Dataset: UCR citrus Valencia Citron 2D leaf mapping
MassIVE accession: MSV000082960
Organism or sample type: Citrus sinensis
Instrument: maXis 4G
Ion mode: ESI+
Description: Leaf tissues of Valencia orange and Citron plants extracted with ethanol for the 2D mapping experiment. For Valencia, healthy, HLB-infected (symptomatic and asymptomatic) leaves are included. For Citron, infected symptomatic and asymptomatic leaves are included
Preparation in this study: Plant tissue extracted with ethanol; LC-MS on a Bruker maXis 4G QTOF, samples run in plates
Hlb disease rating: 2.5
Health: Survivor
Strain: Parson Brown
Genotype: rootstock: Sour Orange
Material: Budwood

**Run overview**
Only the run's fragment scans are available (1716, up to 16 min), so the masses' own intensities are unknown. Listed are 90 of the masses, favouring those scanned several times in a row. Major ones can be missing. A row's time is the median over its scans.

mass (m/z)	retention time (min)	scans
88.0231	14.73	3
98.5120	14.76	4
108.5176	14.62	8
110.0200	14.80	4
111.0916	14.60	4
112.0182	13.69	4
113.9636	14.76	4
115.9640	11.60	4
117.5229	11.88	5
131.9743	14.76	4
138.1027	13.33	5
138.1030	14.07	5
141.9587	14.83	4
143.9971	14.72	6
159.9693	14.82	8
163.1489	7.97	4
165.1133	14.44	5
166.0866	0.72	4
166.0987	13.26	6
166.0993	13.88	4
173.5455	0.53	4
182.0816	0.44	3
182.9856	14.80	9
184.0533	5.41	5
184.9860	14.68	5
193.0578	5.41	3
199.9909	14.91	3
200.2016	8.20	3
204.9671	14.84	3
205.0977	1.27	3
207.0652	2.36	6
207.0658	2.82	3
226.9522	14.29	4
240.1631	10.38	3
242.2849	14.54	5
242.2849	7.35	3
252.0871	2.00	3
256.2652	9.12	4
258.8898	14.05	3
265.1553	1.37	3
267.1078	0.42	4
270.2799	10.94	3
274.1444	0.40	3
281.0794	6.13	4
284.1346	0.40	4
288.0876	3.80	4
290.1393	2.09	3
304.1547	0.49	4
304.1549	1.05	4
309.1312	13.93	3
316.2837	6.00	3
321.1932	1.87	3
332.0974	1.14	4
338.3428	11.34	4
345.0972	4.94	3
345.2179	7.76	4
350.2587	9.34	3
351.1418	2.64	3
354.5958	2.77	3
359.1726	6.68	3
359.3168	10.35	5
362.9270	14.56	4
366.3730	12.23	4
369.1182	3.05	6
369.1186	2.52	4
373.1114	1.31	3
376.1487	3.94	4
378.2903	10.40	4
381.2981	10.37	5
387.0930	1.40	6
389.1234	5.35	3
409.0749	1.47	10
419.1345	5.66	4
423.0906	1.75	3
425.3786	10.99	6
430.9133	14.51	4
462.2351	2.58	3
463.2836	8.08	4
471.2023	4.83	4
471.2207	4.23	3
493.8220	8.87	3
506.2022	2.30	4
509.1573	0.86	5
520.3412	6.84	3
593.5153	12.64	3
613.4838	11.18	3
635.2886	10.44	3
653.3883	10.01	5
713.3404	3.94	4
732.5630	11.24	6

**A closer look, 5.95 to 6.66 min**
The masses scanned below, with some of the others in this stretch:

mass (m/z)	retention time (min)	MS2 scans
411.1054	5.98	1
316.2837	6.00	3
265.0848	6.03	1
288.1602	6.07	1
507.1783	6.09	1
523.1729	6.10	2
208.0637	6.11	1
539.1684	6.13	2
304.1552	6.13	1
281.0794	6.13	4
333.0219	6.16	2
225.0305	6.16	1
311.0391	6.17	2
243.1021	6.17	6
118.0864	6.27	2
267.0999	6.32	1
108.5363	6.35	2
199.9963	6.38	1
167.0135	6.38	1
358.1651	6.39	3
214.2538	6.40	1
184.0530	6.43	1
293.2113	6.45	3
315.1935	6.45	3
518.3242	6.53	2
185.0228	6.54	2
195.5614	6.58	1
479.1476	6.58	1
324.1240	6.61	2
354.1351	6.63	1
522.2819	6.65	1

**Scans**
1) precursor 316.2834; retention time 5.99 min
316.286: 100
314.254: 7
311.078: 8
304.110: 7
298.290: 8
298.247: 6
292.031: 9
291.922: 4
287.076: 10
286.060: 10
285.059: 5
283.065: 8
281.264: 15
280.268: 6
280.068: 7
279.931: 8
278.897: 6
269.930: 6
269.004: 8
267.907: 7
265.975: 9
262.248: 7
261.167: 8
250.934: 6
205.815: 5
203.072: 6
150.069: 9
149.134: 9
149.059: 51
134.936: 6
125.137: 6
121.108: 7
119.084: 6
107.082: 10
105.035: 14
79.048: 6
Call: Tentative composition C18H38NO3+. This scan alone may not settle the call.

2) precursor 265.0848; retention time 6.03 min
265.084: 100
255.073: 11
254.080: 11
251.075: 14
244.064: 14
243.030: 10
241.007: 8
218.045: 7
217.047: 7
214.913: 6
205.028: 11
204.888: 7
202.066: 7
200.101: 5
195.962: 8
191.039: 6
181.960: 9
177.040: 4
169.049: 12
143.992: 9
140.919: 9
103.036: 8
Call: Tentative composition C15H14NaO3+. Another ion of the same compound would help confirm this.

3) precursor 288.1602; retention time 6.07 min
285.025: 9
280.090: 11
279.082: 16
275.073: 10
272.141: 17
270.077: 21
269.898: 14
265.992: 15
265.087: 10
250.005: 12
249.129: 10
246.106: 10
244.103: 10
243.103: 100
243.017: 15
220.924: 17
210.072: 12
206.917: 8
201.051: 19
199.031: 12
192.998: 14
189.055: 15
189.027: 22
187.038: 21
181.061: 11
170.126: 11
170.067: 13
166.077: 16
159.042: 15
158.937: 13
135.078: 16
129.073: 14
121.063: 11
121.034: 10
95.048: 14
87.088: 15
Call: Tentative composition C17H22NO3+. Some main peaks are unassigned, so the spectrum may be mixed.

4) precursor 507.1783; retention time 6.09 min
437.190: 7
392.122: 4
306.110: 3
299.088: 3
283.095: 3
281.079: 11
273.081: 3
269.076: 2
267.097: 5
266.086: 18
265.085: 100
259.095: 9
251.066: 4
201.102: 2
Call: Tentative composition C30H28NaO6+.
Peaks: 267.097 C15H16NaO3+

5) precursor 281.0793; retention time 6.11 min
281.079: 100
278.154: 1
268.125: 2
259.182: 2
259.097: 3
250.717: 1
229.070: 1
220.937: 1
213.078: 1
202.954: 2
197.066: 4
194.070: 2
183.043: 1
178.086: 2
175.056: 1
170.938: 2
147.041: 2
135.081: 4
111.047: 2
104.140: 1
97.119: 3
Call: Tentative composition C15H14NaO4+. Another ion of the same compound would help confirm this.

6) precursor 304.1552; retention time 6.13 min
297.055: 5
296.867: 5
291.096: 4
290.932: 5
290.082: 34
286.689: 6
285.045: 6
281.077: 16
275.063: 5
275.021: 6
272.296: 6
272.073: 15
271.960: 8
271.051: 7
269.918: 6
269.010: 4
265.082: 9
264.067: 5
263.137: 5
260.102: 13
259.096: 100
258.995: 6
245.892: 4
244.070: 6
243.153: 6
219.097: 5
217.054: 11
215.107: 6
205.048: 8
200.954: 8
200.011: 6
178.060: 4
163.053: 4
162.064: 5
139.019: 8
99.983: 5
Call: Tentative composition C17H22NO4+. This scan alone may not settle the call.
Peaks: 259.096 C15H15O4+ (loss of C2H7N); 215.107 C14H15O2+ (loss of C3H7NO2); 205.048 C11H9O4+ (loss of C6H13N)

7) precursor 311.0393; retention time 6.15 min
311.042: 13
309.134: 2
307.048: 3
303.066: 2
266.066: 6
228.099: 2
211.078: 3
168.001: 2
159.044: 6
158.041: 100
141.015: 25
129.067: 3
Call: [M+H]+ of C14H9ClF2N2O2, probably Diflubenzuron, O=C(NC(=O)c1c(F)cccc1F)Nc1ccc(Cl)cc1.
Peaks: 311.042 precursor; 141.015 C7H3F2O+ (piece *C(=O)c1c(F)cccc1F)
Possible structures for C14H9ClF2N2O2 [M+H]+ (probability): Diflubenzuron, O=C(NC(=O)c1c(F)cccc1F)Nc1ccc(Cl)cc1, p=84%; something else, p=16%

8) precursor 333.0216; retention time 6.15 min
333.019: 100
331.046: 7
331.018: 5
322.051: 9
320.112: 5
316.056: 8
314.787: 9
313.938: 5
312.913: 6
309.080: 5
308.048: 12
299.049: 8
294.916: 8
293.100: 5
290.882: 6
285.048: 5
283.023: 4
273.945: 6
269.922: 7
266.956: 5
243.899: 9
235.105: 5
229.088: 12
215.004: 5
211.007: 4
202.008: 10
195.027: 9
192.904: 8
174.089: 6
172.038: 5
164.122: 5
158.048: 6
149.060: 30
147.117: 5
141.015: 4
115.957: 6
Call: Elutes with scan 7, and together they fit one molecule, C14H9ClF2N2O2, as [M+H]+ there and [M+Na]+ here. That would make the ion C14H9ClF2N2NaO2+.

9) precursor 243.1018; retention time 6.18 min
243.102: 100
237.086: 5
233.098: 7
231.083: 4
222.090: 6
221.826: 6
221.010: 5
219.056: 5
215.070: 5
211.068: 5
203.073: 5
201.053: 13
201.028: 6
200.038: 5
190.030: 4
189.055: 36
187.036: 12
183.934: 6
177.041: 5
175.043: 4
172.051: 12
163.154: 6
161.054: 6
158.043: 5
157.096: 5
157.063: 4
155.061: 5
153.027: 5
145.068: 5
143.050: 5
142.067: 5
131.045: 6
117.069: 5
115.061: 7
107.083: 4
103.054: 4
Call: Ion formula C15H15O3+; adduct and structure open.

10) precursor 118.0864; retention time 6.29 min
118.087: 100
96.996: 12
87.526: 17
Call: Ion formula C5H12NO2+; adduct and structure open. This scan alone may not settle the call.

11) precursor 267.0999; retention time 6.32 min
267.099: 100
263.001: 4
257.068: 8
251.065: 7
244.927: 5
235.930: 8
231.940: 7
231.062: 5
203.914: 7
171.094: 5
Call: Ion formula C15H16NaO3+; adduct and structure open. Another ion of the same compound would help confirm this.

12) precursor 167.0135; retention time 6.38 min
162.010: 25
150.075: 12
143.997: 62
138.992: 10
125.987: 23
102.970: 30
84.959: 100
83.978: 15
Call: Probably not a sample metabolite as such: manganese adduct ion, MnC6H10NO+.

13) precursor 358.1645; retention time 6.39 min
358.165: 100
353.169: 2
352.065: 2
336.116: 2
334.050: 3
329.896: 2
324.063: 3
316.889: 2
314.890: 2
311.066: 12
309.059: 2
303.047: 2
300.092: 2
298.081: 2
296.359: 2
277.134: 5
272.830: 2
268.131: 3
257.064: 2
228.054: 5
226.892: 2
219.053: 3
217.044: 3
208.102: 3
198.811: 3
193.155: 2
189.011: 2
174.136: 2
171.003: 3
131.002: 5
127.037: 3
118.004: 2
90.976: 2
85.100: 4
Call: Tentative composition C20H24NO5+. This scan alone may not settle the call.

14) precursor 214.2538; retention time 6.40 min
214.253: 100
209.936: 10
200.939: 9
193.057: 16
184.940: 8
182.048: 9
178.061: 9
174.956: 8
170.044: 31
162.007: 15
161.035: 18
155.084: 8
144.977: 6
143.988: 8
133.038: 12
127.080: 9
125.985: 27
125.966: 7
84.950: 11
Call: Ion formula C14H32N+; adduct and structure open. This scan alone may not settle the call. Some main peaks are unassigned, so the spectrum may be mixed.

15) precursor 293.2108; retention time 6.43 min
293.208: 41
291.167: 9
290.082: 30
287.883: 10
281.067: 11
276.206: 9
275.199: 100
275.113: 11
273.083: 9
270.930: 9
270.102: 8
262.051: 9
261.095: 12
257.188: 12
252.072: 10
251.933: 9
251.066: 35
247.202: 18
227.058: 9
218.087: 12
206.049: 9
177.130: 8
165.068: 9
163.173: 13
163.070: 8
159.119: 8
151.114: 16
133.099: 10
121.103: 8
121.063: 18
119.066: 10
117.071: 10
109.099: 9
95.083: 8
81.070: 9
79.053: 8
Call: Tentative composition C18H29O3+. Some main peaks are unassigned, so the spectrum may be mixed.

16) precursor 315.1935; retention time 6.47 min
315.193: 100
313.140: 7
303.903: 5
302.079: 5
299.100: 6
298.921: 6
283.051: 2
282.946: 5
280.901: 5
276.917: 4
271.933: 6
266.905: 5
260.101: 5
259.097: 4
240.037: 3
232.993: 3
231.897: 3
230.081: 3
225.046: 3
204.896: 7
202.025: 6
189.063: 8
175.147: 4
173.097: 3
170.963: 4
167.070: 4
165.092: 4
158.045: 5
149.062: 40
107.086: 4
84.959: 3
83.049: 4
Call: Ion formula C18H28NaO3+; adduct and structure open. Another ion of the same compound would help confirm this.

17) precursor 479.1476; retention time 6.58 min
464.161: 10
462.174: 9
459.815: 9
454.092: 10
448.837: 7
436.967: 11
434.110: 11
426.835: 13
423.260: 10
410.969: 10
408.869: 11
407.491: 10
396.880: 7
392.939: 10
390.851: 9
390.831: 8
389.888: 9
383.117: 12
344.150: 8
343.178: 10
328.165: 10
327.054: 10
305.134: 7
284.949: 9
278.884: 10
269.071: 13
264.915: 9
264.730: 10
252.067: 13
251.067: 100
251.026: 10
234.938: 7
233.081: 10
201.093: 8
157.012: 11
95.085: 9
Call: Tentative composition C28H24NaO6+. This scan alone may not settle the call. Some main peaks are unassigned, so the spectrum may be mixed.

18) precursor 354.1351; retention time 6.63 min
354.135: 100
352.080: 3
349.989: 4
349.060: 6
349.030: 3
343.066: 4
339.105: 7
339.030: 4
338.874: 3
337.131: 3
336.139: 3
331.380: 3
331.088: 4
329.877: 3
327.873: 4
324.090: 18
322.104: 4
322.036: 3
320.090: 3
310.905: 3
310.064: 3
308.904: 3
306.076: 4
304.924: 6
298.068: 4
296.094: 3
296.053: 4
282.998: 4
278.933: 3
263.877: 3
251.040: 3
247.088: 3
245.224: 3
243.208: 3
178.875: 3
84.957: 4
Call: Tentative composition C20H20NO5+. This scan alone may not settle the call.

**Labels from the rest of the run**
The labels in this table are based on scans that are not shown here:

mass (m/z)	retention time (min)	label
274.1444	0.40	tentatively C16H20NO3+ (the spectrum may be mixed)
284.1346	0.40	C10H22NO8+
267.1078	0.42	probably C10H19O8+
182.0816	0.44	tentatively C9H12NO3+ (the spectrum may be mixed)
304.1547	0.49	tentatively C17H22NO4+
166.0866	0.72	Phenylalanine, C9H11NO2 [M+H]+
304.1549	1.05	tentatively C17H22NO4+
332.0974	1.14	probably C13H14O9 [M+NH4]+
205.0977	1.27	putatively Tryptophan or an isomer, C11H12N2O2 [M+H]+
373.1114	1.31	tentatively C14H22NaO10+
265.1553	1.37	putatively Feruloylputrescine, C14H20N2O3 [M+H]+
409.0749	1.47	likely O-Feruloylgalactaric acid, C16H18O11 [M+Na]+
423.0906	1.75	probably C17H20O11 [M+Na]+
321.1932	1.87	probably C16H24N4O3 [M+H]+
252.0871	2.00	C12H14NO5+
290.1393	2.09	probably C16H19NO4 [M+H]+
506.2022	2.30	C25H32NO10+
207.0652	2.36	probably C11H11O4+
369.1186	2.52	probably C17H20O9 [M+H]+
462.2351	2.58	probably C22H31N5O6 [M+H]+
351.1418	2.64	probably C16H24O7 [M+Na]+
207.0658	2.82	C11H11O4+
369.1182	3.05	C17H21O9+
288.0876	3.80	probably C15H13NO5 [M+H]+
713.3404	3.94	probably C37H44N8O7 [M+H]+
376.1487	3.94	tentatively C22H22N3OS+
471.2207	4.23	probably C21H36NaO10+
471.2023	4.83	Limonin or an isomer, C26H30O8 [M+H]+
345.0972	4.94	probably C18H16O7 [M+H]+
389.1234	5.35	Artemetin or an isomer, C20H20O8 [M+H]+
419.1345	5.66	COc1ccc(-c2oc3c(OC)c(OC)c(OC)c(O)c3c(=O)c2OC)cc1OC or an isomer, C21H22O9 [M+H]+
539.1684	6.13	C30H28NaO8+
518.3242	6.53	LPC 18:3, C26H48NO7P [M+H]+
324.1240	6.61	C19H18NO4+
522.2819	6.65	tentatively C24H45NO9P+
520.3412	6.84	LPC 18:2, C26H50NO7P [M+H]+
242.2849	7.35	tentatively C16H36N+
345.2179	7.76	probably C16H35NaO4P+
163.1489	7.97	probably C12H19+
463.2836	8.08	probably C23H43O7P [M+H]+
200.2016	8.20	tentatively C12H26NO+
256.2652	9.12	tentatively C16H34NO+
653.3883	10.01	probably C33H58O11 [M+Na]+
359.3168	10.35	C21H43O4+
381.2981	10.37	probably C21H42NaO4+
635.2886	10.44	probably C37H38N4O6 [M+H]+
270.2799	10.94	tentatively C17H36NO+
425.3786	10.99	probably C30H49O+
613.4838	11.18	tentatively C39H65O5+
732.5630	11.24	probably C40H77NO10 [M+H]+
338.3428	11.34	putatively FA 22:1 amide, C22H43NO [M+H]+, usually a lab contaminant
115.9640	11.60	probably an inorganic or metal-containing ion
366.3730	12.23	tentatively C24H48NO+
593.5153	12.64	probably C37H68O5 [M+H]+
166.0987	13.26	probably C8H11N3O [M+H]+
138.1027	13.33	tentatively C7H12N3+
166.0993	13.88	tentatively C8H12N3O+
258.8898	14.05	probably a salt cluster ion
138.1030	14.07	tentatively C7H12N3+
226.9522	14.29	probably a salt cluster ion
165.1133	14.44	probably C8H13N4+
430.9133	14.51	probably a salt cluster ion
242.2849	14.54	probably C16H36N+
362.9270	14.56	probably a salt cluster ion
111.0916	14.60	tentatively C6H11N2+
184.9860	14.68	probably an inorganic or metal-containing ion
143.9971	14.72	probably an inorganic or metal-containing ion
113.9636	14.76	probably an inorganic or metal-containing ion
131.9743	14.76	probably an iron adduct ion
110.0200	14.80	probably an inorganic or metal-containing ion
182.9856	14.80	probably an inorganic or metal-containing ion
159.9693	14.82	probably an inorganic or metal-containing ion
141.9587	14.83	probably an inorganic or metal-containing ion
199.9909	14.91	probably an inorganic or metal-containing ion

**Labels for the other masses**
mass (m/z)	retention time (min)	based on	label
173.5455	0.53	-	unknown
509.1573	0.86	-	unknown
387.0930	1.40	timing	probably [M+H]+ of the molecule that gives 409.0749 (likely O-Feruloylgalactaric acid)
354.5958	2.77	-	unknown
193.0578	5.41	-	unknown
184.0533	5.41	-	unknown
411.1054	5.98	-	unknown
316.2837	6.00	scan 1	tentatively C18H38NO3+
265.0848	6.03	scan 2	tentatively C15H14NaO3+
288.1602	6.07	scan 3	tentatively C17H22NO3+ (the spectrum may be mixed)
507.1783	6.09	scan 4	tentatively C30H28NaO6+
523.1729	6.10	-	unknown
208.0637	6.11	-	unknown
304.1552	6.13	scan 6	tentatively C17H22NO4+
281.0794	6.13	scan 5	tentatively C15H14NaO4+
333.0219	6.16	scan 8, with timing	probably [M+Na]+ of the molecule that gives 311.0391 (likely Diflubenzuron)
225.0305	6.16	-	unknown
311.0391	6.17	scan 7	likely Diflubenzuron, C14H9ClF2N2O2 [M+H]+
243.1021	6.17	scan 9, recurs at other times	probably C15H15O3+ (perhaps background, or a peak's tail)
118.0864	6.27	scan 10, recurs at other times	probably C5H12NO2+ (perhaps background, or a peak's tail)
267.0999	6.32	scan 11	probably C15H16NaO3+
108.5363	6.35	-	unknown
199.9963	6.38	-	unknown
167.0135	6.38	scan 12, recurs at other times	probably a manganese adduct ion (perhaps background, or a peak's tail)
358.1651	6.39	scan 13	tentatively C20H24NO5+
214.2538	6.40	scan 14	probably C14H32N+ (the spectrum may be mixed)
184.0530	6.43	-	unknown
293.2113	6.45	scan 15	tentatively C18H29O3+ (the spectrum may be mixed)
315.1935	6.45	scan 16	probably C18H28NaO3+
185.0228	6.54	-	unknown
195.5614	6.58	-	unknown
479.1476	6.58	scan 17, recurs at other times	tentatively C28H24NaO6+ (the spectrum may be mixed) (perhaps background, or a peak's tail)
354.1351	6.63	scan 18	tentatively C20H20NO5+
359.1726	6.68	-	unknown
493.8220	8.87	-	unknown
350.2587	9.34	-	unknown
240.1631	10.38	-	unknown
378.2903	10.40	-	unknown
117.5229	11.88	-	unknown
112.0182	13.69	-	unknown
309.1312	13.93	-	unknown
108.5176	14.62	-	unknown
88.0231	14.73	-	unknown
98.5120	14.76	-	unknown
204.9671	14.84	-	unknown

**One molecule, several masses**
- At 1.47 min, 2 masses probably come from one molecule, likely O-Feruloylgalactaric acid (C16H18O11): 409.0749 [M+Na]+ and 387.0930 [M+H]+.
- At 6.17 min, 2 masses probably come from one molecule, likely Diflubenzuron (C14H9ClF2N2O2): 311.0391 [M+H]+ and 333.0219 [M+Na]+.